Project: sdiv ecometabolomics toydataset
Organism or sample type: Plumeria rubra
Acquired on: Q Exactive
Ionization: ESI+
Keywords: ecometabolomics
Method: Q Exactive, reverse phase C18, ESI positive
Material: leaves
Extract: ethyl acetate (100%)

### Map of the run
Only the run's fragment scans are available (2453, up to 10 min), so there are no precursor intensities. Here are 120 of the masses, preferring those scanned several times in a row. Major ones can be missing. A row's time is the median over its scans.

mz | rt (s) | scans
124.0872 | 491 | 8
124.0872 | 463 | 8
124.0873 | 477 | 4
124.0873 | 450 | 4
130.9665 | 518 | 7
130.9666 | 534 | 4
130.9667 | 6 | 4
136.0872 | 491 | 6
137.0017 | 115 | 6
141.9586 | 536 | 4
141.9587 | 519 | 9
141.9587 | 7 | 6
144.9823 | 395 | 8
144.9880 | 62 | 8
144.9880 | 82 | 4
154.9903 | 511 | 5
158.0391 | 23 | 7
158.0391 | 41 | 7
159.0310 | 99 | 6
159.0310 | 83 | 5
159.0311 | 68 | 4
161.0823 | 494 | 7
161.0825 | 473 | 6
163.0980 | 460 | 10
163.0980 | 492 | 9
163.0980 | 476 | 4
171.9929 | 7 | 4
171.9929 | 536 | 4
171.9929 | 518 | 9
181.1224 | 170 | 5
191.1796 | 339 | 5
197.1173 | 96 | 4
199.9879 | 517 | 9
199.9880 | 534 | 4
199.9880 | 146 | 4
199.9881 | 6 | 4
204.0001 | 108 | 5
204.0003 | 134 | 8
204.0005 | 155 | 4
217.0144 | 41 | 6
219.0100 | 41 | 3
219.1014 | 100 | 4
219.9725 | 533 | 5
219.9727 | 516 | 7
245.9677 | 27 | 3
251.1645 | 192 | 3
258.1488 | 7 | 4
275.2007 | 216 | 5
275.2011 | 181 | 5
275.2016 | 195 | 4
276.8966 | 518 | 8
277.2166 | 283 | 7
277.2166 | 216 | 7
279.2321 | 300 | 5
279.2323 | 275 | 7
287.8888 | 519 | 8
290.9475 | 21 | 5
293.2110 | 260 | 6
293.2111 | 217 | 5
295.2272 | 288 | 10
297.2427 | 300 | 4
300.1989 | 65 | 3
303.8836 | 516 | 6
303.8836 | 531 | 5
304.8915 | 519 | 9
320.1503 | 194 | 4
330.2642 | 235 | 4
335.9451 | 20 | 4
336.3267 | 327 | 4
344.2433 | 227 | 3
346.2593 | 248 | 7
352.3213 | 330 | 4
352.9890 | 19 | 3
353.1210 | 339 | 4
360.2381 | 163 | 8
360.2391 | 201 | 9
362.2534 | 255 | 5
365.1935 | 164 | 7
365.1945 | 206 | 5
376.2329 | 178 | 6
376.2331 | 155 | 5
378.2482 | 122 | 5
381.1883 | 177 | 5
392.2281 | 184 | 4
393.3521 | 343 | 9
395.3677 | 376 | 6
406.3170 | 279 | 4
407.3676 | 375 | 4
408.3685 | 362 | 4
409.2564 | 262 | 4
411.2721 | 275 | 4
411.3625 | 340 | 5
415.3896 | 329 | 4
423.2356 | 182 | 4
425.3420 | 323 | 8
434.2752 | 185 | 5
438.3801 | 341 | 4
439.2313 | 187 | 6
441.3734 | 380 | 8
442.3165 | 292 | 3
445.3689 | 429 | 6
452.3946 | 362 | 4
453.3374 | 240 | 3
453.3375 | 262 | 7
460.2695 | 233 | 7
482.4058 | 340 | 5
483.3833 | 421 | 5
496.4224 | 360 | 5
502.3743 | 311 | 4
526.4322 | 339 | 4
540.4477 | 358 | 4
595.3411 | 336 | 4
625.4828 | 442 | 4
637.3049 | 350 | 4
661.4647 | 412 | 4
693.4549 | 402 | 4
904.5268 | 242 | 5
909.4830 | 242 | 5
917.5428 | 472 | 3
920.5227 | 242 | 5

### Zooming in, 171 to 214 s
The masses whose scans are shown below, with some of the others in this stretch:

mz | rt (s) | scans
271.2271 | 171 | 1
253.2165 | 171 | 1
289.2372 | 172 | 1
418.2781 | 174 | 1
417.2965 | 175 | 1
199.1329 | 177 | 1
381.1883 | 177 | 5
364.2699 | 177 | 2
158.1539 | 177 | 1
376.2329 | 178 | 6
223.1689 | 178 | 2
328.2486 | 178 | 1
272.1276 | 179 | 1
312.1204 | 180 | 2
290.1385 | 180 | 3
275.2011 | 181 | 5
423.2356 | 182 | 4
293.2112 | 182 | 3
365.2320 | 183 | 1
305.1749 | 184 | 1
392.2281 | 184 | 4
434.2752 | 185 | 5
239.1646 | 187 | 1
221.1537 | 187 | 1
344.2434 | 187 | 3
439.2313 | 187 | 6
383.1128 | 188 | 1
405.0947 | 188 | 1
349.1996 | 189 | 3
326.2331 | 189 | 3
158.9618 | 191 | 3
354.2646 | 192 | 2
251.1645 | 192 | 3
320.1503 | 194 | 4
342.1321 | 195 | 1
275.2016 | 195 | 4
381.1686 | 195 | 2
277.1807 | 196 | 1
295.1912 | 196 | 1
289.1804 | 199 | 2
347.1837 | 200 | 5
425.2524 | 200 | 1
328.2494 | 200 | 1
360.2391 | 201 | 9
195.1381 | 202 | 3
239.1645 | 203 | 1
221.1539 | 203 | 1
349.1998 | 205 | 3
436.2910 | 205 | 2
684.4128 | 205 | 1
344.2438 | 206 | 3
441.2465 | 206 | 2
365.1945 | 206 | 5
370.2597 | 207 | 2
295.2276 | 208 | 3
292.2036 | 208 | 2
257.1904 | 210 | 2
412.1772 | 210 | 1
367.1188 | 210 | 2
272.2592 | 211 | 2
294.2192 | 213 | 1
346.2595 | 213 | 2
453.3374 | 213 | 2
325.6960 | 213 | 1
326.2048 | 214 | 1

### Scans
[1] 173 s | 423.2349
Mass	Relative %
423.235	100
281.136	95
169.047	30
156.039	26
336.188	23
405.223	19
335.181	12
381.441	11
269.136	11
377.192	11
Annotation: Tentative composition C21H36NaO7+. Estimated probability 0.51.
Peak assignments:
- m/z 169.047 C6H10NaO4+
- m/z 269.136 C12H22NaO5+
- m/z 281.136 C13H22NaO5+
- m/z 377.192 C19H30NaO6+ (loss of C2H6O)
- m/z 423.235 C21H36NaO7+ (precursor)

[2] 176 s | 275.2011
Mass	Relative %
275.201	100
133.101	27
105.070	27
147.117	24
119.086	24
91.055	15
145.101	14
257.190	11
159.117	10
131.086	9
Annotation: Ion formula C18H27O2+; adduct and structure open. Estimated probability 1.00. Likely class: Fatty Acyls.
Peak assignments:
- m/z 91.055 C7H7+
- m/z 105.070 C8H9+
- m/z 119.086 C9H11+
- m/z 131.086 C10H11+
- m/z 133.101 C10H13+
- m/z 145.101 C11H13+
- m/z 147.117 C11H15+
- m/z 159.117 C12H15+
- m/z 257.190 C18H25O+ (loss of H2O)
- m/z 275.201 C18H27O2+ (precursor)

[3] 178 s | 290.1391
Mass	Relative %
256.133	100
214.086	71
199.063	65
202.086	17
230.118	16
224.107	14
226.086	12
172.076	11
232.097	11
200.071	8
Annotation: C16H20NO4+; most likely C16H19NO4 as [M+H]+. No structure assigned. Estimated probability 0.75.
Peak assignments:
- m/z 172.076 C11H10NO+
- m/z 199.063 C12H9NO2+•
- m/z 200.071 C12H10NO2+ (loss of C4H10O2)
- m/z 202.086 C12H12NO2+ (loss of C4H8O2)
- m/z 214.086 C13H12NO2+ (loss of C3H8O2)
- m/z 224.107 C15H14NO+
- m/z 226.086 C14H12NO2+
- m/z 230.118 C14H16NO2+ (loss of C2H4O2)
- m/z 232.097 C13H14NO3+ (loss of C3H6O)
Ranked candidates for C16H19NO4 [M+H]+:
- COc1c(C=CC(C)(C)OO)c(=O)n(C)c2ccccc12 (in silico) (14%)
- none of these (86%)

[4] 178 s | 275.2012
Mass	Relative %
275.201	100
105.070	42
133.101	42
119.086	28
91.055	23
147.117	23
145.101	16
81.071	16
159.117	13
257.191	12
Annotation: Ion formula C18H27O2+; adduct and structure open. Estimated probability 1.00. Likely class: Fatty Acyls.
Peak assignments:
- m/z 81.071 C6H9+
- m/z 91.055 C7H7+
- m/z 105.070 C8H9+
- m/z 119.086 C9H11+
- m/z 133.101 C10H13+
- m/z 145.101 C11H13+
- m/z 147.117 C11H15+
- m/z 159.117 C12H15+
- m/z 257.191 C18H25O+ (loss of H2O)
- m/z 275.201 C18H27O2+ (precursor)

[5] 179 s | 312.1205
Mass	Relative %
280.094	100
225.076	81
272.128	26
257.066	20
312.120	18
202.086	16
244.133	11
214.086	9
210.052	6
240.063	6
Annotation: Elutes with scan 3, and together they fit one molecule, C16H19NO4, as [M+H]+ there and [M+Na]+ here. So this ion is probably C16H19NNaO4+.
Peak assignments:
- m/z 202.086 C12H12NO2+
- m/z 210.052 C11H9NNaO2+
- m/z 214.086 C13H12NO2+ (loss of C3H7NaO2)
- m/z 225.076 C12H12NNaO2+•
- m/z 240.063 C12H11NNaO3+ (loss of C4H8O)
- m/z 244.133 C15H18NO2+ (loss of CHNaO2)
- m/z 257.066 C12H12NNaO4+•
- m/z 280.094 C15H15NNaO3+ (loss of CH4O)
- m/z 312.120 C16H19NNaO4+ (precursor)

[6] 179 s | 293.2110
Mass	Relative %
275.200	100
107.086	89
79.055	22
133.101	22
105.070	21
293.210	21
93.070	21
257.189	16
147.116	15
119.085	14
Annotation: Ion formula C18H29O3+; adduct and structure open. Estimated probability 1.00. Likely class: Fatty Acyls.
Peak assignments:
- m/z 79.055 C6H7+
- m/z 93.070 C7H9+
- m/z 105.070 C8H9+
- m/z 107.086 C8H11+
- m/z 119.085 C9H11+
- m/z 133.101 C10H13+
- m/z 147.116 C11H15+
- m/z 257.189 C18H25O+ (loss of 2 H2O)
- m/z 275.200 C18H27O2+ (loss of H2O)
- m/z 293.210 C18H29O3+ (precursor)

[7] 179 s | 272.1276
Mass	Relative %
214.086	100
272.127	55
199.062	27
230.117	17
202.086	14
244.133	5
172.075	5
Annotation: Appears at about the same time as scan 3, and the two masses fit one molecule, C16H19NO4, as [M+H]+ there and [M+H-H2O]+ here. That would make the ion C16H18NO3+.
Peak assignments:
- m/z 172.075 C11H10NO+
- m/z 199.062 C12H9NO2+•
- m/z 202.086 C12H12NO2+ (loss of C4H6O)
- m/z 214.086 C13H12NO2+ (loss of C3H6O)
- m/z 230.117 C14H16NO2+ (loss of C2H2O)
- m/z 244.133 C15H18NO2+ (loss of CO)
- m/z 272.127 C16H18NO3+ (precursor)

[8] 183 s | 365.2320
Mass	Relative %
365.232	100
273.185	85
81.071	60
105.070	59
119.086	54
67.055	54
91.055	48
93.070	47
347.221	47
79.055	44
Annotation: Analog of 4-acetyloxy-8-(3-oxo-2-pent-2-enylcyclopenten-1-yl)octanoic acid (CCC=CCC1=C(CCCCC(CCC(=O)O)OC(C)=O)CCC1=O); mass difference +14.0157, +CH2. Ion C21H33O5+, neutral C21H32O5. The formula is firmer than the structure.
Peak assignments:
- m/z 67.055 C5H7+
- m/z 79.055 C6H7+
- m/z 81.071 C6H9+
- m/z 91.055 C7H7+
- m/z 93.070 C7H9+
- m/z 105.070 C8H9+
- m/z 119.086 C9H11+
- m/z 365.232 C21H33O5+ (precursor)

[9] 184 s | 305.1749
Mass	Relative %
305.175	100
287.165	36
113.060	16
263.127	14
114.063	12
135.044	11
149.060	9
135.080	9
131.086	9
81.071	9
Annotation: Ion formula C18H25O4+; adduct and structure open. Estimated probability 0.99.
Peak assignments:
- m/z 81.071 C6H9+
- m/z 113.060 C6H9O2+
- m/z 131.086 C10H11+
- m/z 135.044 C8H7O2+
- m/z 135.080 C9H11O+
- m/z 149.060 C9H9O2+
- m/z 263.127 C15H19O4+ (loss of C3H6)
- m/z 287.165 C18H23O3+ (loss of H2O)
- m/z 305.175 C18H25O4+ (precursor)

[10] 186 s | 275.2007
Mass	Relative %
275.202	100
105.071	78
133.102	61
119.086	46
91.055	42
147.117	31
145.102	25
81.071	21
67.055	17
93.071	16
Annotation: Ion formula C18H27O2+; adduct and structure open. Estimated probability 1.00. Likely class: Fatty Acyls.
Peak assignments:
- m/z 67.055 C5H7+
- m/z 81.071 C6H9+
- m/z 91.055 C7H7+
- m/z 93.071 C7H9+
- m/z 105.071 C8H9+
- m/z 119.086 C9H11+
- m/z 133.102 C10H13+
- m/z 145.102 C11H13+
- m/z 147.117 C11H15+
- m/z 275.202 C18H27O2+ (precursor)

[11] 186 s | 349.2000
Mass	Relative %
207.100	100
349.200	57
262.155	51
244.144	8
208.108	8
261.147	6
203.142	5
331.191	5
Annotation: C18H30NaO5+; most likely C18H30O5 as [M+Na]+. No structure assigned. Estimated probability 0.92.
Peak assignments:
- m/z 207.100 C10H16NaO3+
- m/z 261.147 C14H22NaO3+ (loss of C4H8O2)
- m/z 331.191 C18H28NaO4+ (loss of H2O)
- m/z 349.200 C18H30NaO5+ (precursor)

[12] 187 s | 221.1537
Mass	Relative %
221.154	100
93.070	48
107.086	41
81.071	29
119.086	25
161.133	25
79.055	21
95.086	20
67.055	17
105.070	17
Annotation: Ion formula C14H21O2+; adduct and structure open. Estimated probability 1.00.
Peak assignments:
- m/z 67.055 C5H7+
- m/z 79.055 C6H7+
- m/z 81.071 C6H9+
- m/z 93.070 C7H9+
- m/z 95.086 C7H11+
- m/z 105.070 C8H9+
- m/z 107.086 C8H11+
- m/z 119.086 C9H11+
- m/z 161.133 C12H17+ (loss of C2H4O2)
- m/z 221.154 C14H21O2+ (precursor)

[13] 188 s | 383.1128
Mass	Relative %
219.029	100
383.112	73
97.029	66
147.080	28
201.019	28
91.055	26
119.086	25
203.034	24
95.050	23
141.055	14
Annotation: C21H19O7+; most likely C21H18O7 as [M+H]+. No structure assigned. Estimated probability 0.89.
Peak assignments:
- m/z 91.055 C7H7+
- m/z 95.050 C6H7O+
- m/z 97.029 C5H5O2+
- m/z 119.086 C9H11+
- m/z 141.055 C7H9O3+
- m/z 147.080 C10H11O+
- m/z 203.034 C11H7O4+
- m/z 219.029 C11H7O5+
- m/z 383.112 C21H19O7+ (precursor)

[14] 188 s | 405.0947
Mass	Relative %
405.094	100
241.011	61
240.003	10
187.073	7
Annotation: Comes out with scan 13, and the two masses fit one molecule, C21H18O7, as [M+H]+ there and [M+Na]+ here. So this ion is probably C21H18NaO7+.
Peak assignments:
- m/z 187.073 C10H12NaO2+
- m/z 241.011 C11H6NaO5+
- m/z 405.094 C21H18NaO7+ (precursor)
Ranked candidates for C21H18O7 [M+Na]+:
- CC(=CCOc1c2occc2c(O)c2ccc(=O)oc12)CC1C=C(C)C(=O)O1 (in silico) (12%)
- CC(=CCOc1c2ccoc2c(O)c2oc(=O)ccc12)CC1C=C(C)C(=O)O1 (in silico) (7%)
- CC(=CCOc1c2ccoc2c(O)c2oc(=O)ccc12)C1=CC(=O)C(C)(C)O1 (in silico) (3%)
- none of these (78%)

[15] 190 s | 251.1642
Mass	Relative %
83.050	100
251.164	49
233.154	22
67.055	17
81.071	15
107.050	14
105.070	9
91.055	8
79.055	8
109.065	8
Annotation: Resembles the [M+H]+ spectrum of FA 18:4;O (m/z 293.2111); the precursor differs by -C3H6. So [M+H]+ of C15H22O3. The link is tentative.
Peak assignments:
- m/z 67.055 C5H7+
- m/z 79.055 C6H7+
- m/z 81.071 C6H9+
- m/z 83.050 C5H7O+
- m/z 91.055 C7H7+
- m/z 105.070 C8H9+
- m/z 107.050 C7H7O+
- m/z 109.065 C7H9O+
- m/z 233.154 C15H21O2+ (loss of H2O)
- m/z 251.164 C15H23O3+ (precursor)

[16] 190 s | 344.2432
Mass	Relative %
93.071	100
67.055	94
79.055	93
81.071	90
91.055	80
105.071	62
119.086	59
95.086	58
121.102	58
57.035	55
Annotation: Elutes with scan 11, and the two masses fit one molecule, C18H30O5, as [M+Na]+ there and [M+NH4]+ here. That would make the ion C18H34NO5+.
Peak assignments:
- m/z 57.035 C3H5O+
- m/z 67.055 C5H7+
- m/z 79.055 C6H7+
- m/z 81.071 C6H9+
- m/z 91.055 C7H7+
- m/z 93.071 C7H9+
- m/z 95.086 C7H11+
- m/z 105.071 C8H9+
- m/z 119.086 C9H11+
- m/z 121.102 C9H13+

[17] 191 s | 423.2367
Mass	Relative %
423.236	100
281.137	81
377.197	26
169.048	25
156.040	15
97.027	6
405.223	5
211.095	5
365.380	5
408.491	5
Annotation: C21H36NaO7+; most likely C21H36O7 as [M+Na]+. No structure assigned. Estimated probability 0.78.
Peak assignments:
- m/z 97.027 C3H6NaO2+
- m/z 169.048 C6H10NaO4+
- m/z 211.095 C9H16NaO4+
- m/z 281.137 C13H22NaO5+
- m/z 423.236 C21H36NaO7+ (precursor)

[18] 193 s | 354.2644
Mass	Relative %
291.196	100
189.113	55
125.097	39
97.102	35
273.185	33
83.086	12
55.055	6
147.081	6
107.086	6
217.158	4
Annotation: C20H36NO4+; most likely C20H32O4 as [M+NH4]+. No structure assigned. Estimated probability 0.75.
Peak assignments:
- m/z 55.055 C4H7+
- m/z 83.086 C6H11+
- m/z 97.102 C7H13+
- m/z 107.086 C8H11+
- m/z 125.097 C8H13O+
- m/z 147.081 C10H11O+
- m/z 189.113 C9H17O4+
- m/z 273.185 C18H25O2+
- m/z 291.196 C18H27O3+

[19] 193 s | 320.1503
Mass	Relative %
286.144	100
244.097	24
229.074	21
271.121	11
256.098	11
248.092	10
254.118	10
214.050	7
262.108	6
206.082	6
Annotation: C17H22NO5+; most likely C17H21NO5 as [M+H]+. No structure assigned.

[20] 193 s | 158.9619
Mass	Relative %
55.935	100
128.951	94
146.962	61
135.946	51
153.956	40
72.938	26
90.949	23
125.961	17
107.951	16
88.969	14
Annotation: Likely salt cluster ion. Estimated probability 0.80.

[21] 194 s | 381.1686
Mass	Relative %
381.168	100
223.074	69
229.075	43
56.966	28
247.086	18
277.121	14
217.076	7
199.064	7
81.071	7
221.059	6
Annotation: Small ions: 81.071 C6H9+.

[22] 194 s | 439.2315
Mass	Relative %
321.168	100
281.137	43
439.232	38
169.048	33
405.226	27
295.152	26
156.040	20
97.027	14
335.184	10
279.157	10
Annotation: Tentative composition C21H36NaO8+. This scan alone may not settle the call. Estimated probability 0.73.
Peak assignments:
- m/z 97.027 C3H6NaO2+
- m/z 169.048 C6H10NaO4+
- m/z 279.157 C14H24NaO4+
- m/z 281.137 C13H22NaO5+
- m/z 295.152 C14H24NaO5+
- m/z 321.168 C16H26NaO5+
- m/z 439.232 C21H36NaO8+ (precursor)

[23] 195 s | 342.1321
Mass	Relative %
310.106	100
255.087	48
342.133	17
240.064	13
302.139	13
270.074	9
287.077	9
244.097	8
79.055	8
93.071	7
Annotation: Comes out with scan 19, and the two masses fit one molecule, C17H21NO5, as [M+H]+ there and [M+Na]+ here. Going by this scan only: Neutral losses: CH4O to 310.106. Small ions: 93.071 C7H9+, 79.055 C6H7+. Candidate ion formulas, none certain: C17H21NNaO5+ 0.17.

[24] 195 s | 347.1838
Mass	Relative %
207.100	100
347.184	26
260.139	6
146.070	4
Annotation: Tentative composition C18H28NaO5+. Another ion of the same compound would help confirm this. Estimated probability 0.71.
Peak assignments:
- m/z 207.100 C10H16NaO3+
- m/z 347.184 C18H28NaO5+ (precursor)

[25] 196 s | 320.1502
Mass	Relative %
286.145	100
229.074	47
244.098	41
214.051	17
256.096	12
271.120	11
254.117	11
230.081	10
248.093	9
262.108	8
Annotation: C17H22NO5+; most likely C17H21NO5 as [M+H]+. No structure assigned. Estimated probability 0.93. Likely class: Quinolines and derivatives.
Peak assignments:
- m/z 229.074 C13H11NO3+•
- m/z 230.081 C13H12NO3+ (loss of C4H10O2)
- m/z 244.098 C14H14NO3+ (loss of C3H8O2)
- m/z 248.093 C13H14NO4+ (loss of C4H8O)
- m/z 254.117 C16H16NO2+
- m/z 256.096 C15H14NO3+
- m/z 262.108 C14H16NO4+ (loss of C3H6O)
- m/z 271.120 C16H17NO3+•
Ranked candidates for C17H21NO5 [M+H]+:
- C=C(C)C(Cc1c(OC)c2cccc(OC)c2n(C)c1=O)OO (21%)
- COc1c(C=CC(C)(C)OO)c(=O)n(C)c2c(OC)cccc12 (in silico) (12%)
- none of these (67%)

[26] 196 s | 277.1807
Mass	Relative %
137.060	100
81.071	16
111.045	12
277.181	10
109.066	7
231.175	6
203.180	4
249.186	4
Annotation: Ion formula C17H25O3+; adduct and structure open. Estimated probability 1.00.
Peak assignments:
- m/z 81.071 C6H9+
- m/z 109.066 C7H9O+
- m/z 111.045 C6H7O2+
- m/z 137.060 C8H9O2+
- m/z 203.180 C15H23+ (loss of C2H2O3)
- m/z 231.175 C16H23O+ (loss of CH2O2)
- m/z 249.186 C16H25O2+ (loss of CO)
- m/z 277.181 C17H25O3+ (precursor)

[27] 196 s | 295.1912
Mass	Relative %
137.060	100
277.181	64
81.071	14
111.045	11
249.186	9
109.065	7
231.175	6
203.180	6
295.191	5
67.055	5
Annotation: C17H27O4+; most likely C17H26O4 as [M+H]+. No structure assigned. Estimated probability 0.84.
Peak assignments:
- m/z 67.055 C5H7+
- m/z 81.071 C6H9+
- m/z 109.065 C7H9O+
- m/z 111.045 C6H7O2+
- m/z 137.060 C8H9O2+
- m/z 203.180 C15H23+ (loss of C2H4O4)
- m/z 231.175 C16H23O+ (loss of CH2O2 + H2O)
- m/z 249.186 C16H25O2+ (loss of CH2O2)
- m/z 277.181 C17H25O3+ (loss of H2O)
- m/z 295.191 C17H27O4+ (precursor)

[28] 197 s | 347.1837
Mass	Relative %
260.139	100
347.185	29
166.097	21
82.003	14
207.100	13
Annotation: Candidate ion formulas, none certain: C18H28NaO5+ 0.11.

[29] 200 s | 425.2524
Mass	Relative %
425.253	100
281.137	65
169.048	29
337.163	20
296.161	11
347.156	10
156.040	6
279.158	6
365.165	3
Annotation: Candidate ion formulas, none certain: C21H38NaO7+ 0.11.

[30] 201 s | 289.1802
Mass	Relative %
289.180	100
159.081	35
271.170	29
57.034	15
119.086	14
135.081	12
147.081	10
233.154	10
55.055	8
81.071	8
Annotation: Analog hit: FA 18:4;O | [M+H-H2O]+ | delta +13.9793 | +O -H2. That gives C18H25O3+. Treat the relationship as a lead only.
Peak assignments:
- m/z 55.055 C4H7+
- m/z 57.034 C3H5O+
- m/z 81.071 C6H9+
- m/z 119.086 C9H11+
- m/z 135.081 C9H11O+
- m/z 147.081 C10H11O+
- m/z 159.081 C11H11O+
- m/z 233.154 C15H21O2+ (loss of C3H4O)
- m/z 271.170 C18H23O2+ (loss of H2O)
- m/z 289.180 C18H25O3+ (precursor)

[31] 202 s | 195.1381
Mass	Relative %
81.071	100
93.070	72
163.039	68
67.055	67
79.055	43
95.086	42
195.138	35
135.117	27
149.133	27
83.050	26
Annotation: Ion formula C12H19O2+; adduct and structure open. Estimated probability 1.00.
Peak assignments:
- m/z 67.055 C5H7+
- m/z 79.055 C6H7+
- m/z 81.071 C6H9+
- m/z 83.050 C5H7O+
- m/z 93.070 C7H9+
- m/z 95.086 C7H11+
- m/z 135.117 C10H15+ (loss of C2H4O2)
- m/z 149.133 C11H17+ (loss of CH2O2)
- m/z 195.138 C12H19O2+ (precursor)

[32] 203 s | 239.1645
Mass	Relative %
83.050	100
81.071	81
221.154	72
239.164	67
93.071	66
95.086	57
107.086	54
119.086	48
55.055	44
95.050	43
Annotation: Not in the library, but it fragments like FA 18:4;O offset by -54.0470 = -C4H6. Likely C14H22O3, observed as [M+H]+. Treat the relationship as a lead only.
Peak assignments:
- m/z 55.055 C4H7+
- m/z 81.071 C6H9+
- m/z 83.050 C5H7O+
- m/z 93.071 C7H9+
- m/z 95.050 C6H7O+
- m/z 95.086 C7H11+
- m/z 107.086 C8H11+
- m/z 119.086 C9H11+
- m/z 221.154 C14H21O2+ (loss of H2O)
- m/z 239.164 C14H23O3+ (precursor)

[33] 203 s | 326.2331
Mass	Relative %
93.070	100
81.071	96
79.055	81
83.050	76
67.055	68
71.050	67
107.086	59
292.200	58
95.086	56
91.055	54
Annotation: C18H32NO4+; most likely C18H28O4 as [M+NH4]+. No structure assigned. Estimated probability 0.81.
Peak assignments:
- m/z 67.055 C5H7+
- m/z 71.050 C4H7O+
- m/z 79.055 C6H7+
- m/z 81.071 C6H9+
- m/z 83.050 C5H7O+
- m/z 91.055 C7H7+
- m/z 93.070 C7H9+
- m/z 95.086 C7H11+
- m/z 107.086 C8H11+

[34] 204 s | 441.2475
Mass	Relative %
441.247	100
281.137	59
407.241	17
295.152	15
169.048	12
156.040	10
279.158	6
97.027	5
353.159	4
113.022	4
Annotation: C21H38NaO8+; most likely C21H38O8 as [M+Na]+. No structure assigned. Estimated probability 0.93.
Peak assignments:
- m/z 97.027 C3H6NaO2+
- m/z 113.022 C3H6NaO3+
- m/z 169.048 C6H10NaO4+
- m/z 279.158 C14H24NaO4+
- m/z 281.137 C13H22NaO5+
- m/z 295.152 C14H24NaO5+
- m/z 353.159 C16H26NaO7+ (loss of C5H12O)
- m/z 441.247 C21H38NaO8+ (precursor)

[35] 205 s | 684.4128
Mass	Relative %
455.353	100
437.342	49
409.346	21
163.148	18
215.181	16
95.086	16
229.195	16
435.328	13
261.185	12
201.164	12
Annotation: Small ions: 163.148 C12H19+, 95.086 C7H11+. Candidate ion formulas, none certain: C39H58NO9+ 0.09.

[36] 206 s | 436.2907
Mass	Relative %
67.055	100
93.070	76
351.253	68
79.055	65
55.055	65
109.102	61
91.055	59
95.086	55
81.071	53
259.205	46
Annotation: Appears at about the same time as scan 34, and the two masses fit one molecule, C21H38O8, as [M+Na]+ there and [M+NH4]+ here. So this ion is probably C21H42NO8+.
Peak assignments:
- m/z 55.055 C4H7+
- m/z 67.055 C5H7+
- m/z 79.055 C6H7+
- m/z 81.071 C6H9+
- m/z 91.055 C7H7+
- m/z 93.070 C7H9+
- m/z 95.086 C7H11+
- m/z 109.102 C8H13+
- m/z 259.205 C18H27O+

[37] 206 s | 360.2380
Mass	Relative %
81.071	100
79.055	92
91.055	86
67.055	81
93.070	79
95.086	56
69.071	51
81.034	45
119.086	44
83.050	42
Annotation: C18H34NO6+; most likely C18H30O6 as [M+NH4]+. No structure assigned. Estimated probability 0.98.
Peak assignments:
- m/z 67.055 C5H7+
- m/z 69.071 C5H9+
- m/z 79.055 C6H7+
- m/z 81.034 C5H5O+
- m/z 81.071 C6H9+
- m/z 83.050 C5H7O+
- m/z 91.055 C7H7+
- m/z 93.070 C7H9+
- m/z 95.086 C7H11+
- m/z 119.086 C9H11+

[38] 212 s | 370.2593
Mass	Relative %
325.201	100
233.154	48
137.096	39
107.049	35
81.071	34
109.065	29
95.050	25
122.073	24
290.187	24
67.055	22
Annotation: Ion formula C20H36NO5+; adduct and structure open. Estimated probability 0.99.
Peak assignments:
- m/z 67.055 C5H7+
- m/z 81.071 C6H9+
- m/z 95.050 C6H7O+
- m/z 107.049 C7H7O+
- m/z 109.065 C7H9O+
- m/z 122.073 C8H10O+•
- m/z 137.096 C9H13O+
- m/z 290.187 C18H26O3+•
- m/z 325.201 C18H29O5+ (loss of C2H7N)

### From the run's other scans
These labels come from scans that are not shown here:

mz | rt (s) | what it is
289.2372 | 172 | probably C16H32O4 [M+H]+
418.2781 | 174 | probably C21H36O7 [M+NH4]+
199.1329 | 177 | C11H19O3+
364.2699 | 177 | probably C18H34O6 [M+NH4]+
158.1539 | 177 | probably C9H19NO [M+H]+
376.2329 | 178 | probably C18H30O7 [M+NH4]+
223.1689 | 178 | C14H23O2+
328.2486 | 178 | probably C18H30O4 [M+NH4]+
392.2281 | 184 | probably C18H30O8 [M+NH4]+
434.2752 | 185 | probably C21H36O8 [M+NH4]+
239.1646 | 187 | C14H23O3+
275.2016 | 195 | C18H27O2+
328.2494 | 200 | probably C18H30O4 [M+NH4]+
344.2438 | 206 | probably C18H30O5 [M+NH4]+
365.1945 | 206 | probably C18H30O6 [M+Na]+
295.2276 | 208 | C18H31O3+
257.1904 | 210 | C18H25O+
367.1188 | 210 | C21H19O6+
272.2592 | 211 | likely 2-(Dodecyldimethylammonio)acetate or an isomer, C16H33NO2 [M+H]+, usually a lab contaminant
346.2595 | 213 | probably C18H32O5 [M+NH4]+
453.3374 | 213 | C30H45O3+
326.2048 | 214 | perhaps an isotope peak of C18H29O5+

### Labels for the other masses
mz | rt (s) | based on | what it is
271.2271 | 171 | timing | probably [M+H-H2O]+ of the molecule that gives 289.2372 (C16H32O4)
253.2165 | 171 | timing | probably [M+H-2H2O]+ of the molecule that gives 289.2372 (C16H32O4)
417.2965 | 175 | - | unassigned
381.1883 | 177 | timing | probably [M+Na]+ of the molecule that gives 376.2329 (C18H30O7)
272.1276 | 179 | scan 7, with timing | probably [M+H-H2O]+ of the molecule that gives 290.1385 (C16H19NO4)
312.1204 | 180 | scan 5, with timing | probably [M+Na]+ of the molecule that gives 290.1385 (C16H19NO4)
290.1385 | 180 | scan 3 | probably C16H19NO4 [M+H]+
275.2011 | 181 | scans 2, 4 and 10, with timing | probably [M+H-2H2O]+ of the molecule that gives 328.2486 (C18H30O4)
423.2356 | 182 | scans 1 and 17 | probably C21H36O7 [M+Na]+
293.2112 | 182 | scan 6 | C18H29O3+
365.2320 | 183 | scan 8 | C21H33O5+
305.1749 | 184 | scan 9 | C18H25O4+
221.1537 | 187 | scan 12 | C14H21O2+
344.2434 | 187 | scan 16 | probably C18H30O5 [M+NH4]+
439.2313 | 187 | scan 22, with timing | probably [M+Na]+ of the molecule that gives 434.2752 (C21H36O8)
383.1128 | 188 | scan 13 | probably C21H18O7 [M+H]+
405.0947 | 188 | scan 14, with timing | probably [M+Na]+ of the molecule that gives 383.1128 (C21H18O7)
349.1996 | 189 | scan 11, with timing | probably [M+Na]+ of the molecule that gives 344.2434 (C18H30O5)
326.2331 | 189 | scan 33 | probably C18H28O4 [M+NH4]+
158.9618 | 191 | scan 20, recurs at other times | probably a salt cluster ion (perhaps background, or a peak's tail)
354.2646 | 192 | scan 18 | probably C20H32O4 [M+NH4]+
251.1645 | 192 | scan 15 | probably C15H22O3 [M+H]+
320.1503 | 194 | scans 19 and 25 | probably C17H21NO5 [M+H]+
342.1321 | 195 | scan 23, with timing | probably [M+Na]+ of the molecule that gives 320.1503 (C17H21NO5)
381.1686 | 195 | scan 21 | unassigned
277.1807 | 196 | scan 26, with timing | probably [M+H-H2O]+ of the molecule that gives 295.1912 (C17H26O4)
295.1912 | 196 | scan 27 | probably C17H26O4 [M+H]+
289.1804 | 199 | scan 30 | C18H25O3+
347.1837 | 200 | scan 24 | tentatively C18H28NaO5+
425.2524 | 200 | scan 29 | unassigned
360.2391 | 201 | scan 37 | probably C18H30O6 [M+NH4]+
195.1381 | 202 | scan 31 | C12H19O2+
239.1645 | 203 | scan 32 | probably C14H22O3 [M+H]+
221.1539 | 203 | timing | probably [M+H-H2O]+ of the molecule that gives 239.1645 (C14H22O3)
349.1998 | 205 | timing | probably [M+Na]+ of the molecule that gives 344.2438 (C18H30O5)
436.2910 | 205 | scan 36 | probably C21H38O8 [M+NH4]+
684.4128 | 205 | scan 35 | unassigned
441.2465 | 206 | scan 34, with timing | probably [M+Na]+ of the molecule that gives 436.2910 (C21H38O8)
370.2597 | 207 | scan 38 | C20H36NO5+
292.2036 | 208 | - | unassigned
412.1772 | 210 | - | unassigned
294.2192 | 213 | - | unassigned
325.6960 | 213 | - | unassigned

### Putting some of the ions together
- At 172 s, 3 masses probably come from one molecule, C16H32O4: 289.2372 [M+H]+, 271.2271 [M+H-H2O]+ and 253.2165 [M+H-2H2O]+.
- At 178 s, 2 masses probably come from one molecule, C18H30O7: 376.2329 [M+NH4]+ and 381.1883 [M+Na]+.
- At 178 s, 2 masses probably come from one molecule, C18H30O4: 328.2486 [M+NH4]+ and 275.2011 [M+H-2H2O]+.
- At 180 s, 3 masses probably come from one molecule, C16H19NO4: 290.1385 [M+H]+, 312.1204 [M+Na]+ and 272.1276 [M+H-H2O]+.
- At 185 s, 2 masses probably come from one molecule, C21H36O8: 434.2752 [M+NH4]+ and 439.2313 [M+Na]+.
- At 187 s, 2 masses probably come from one molecule, C18H30O5: 344.2434 [M+NH4]+ and 349.1996 [M+Na]+.
- At 188 s, 2 masses probably come from one molecule, C21H18O7: 383.1128 [M+H]+ and 405.0947 [M+Na]+.
- At 194 s, 2 masses probably come from one molecule, C17H21NO5: 320.1503 [M+H]+ and 342.1321 [M+Na]+.
- At 196 s, 2 masses probably come from one molecule, C17H26O4: 295.1912 [M+H]+ and 277.1807 [M+H-H2O]+.
- At 203 s, 2 masses probably come from one molecule, C14H22O3: 239.1645 [M+H]+ and 221.1539 [M+H-H2O]+.
- At 205 s, 2 masses probably come from one molecule, C21H38O8: 436.2910 [M+NH4]+ and 441.2465 [M+Na]+.
- At 206 s, 2 masses probably come from one molecule, C18H30O5: 344.2438 [M+NH4]+ and 349.1998 [M+Na]+.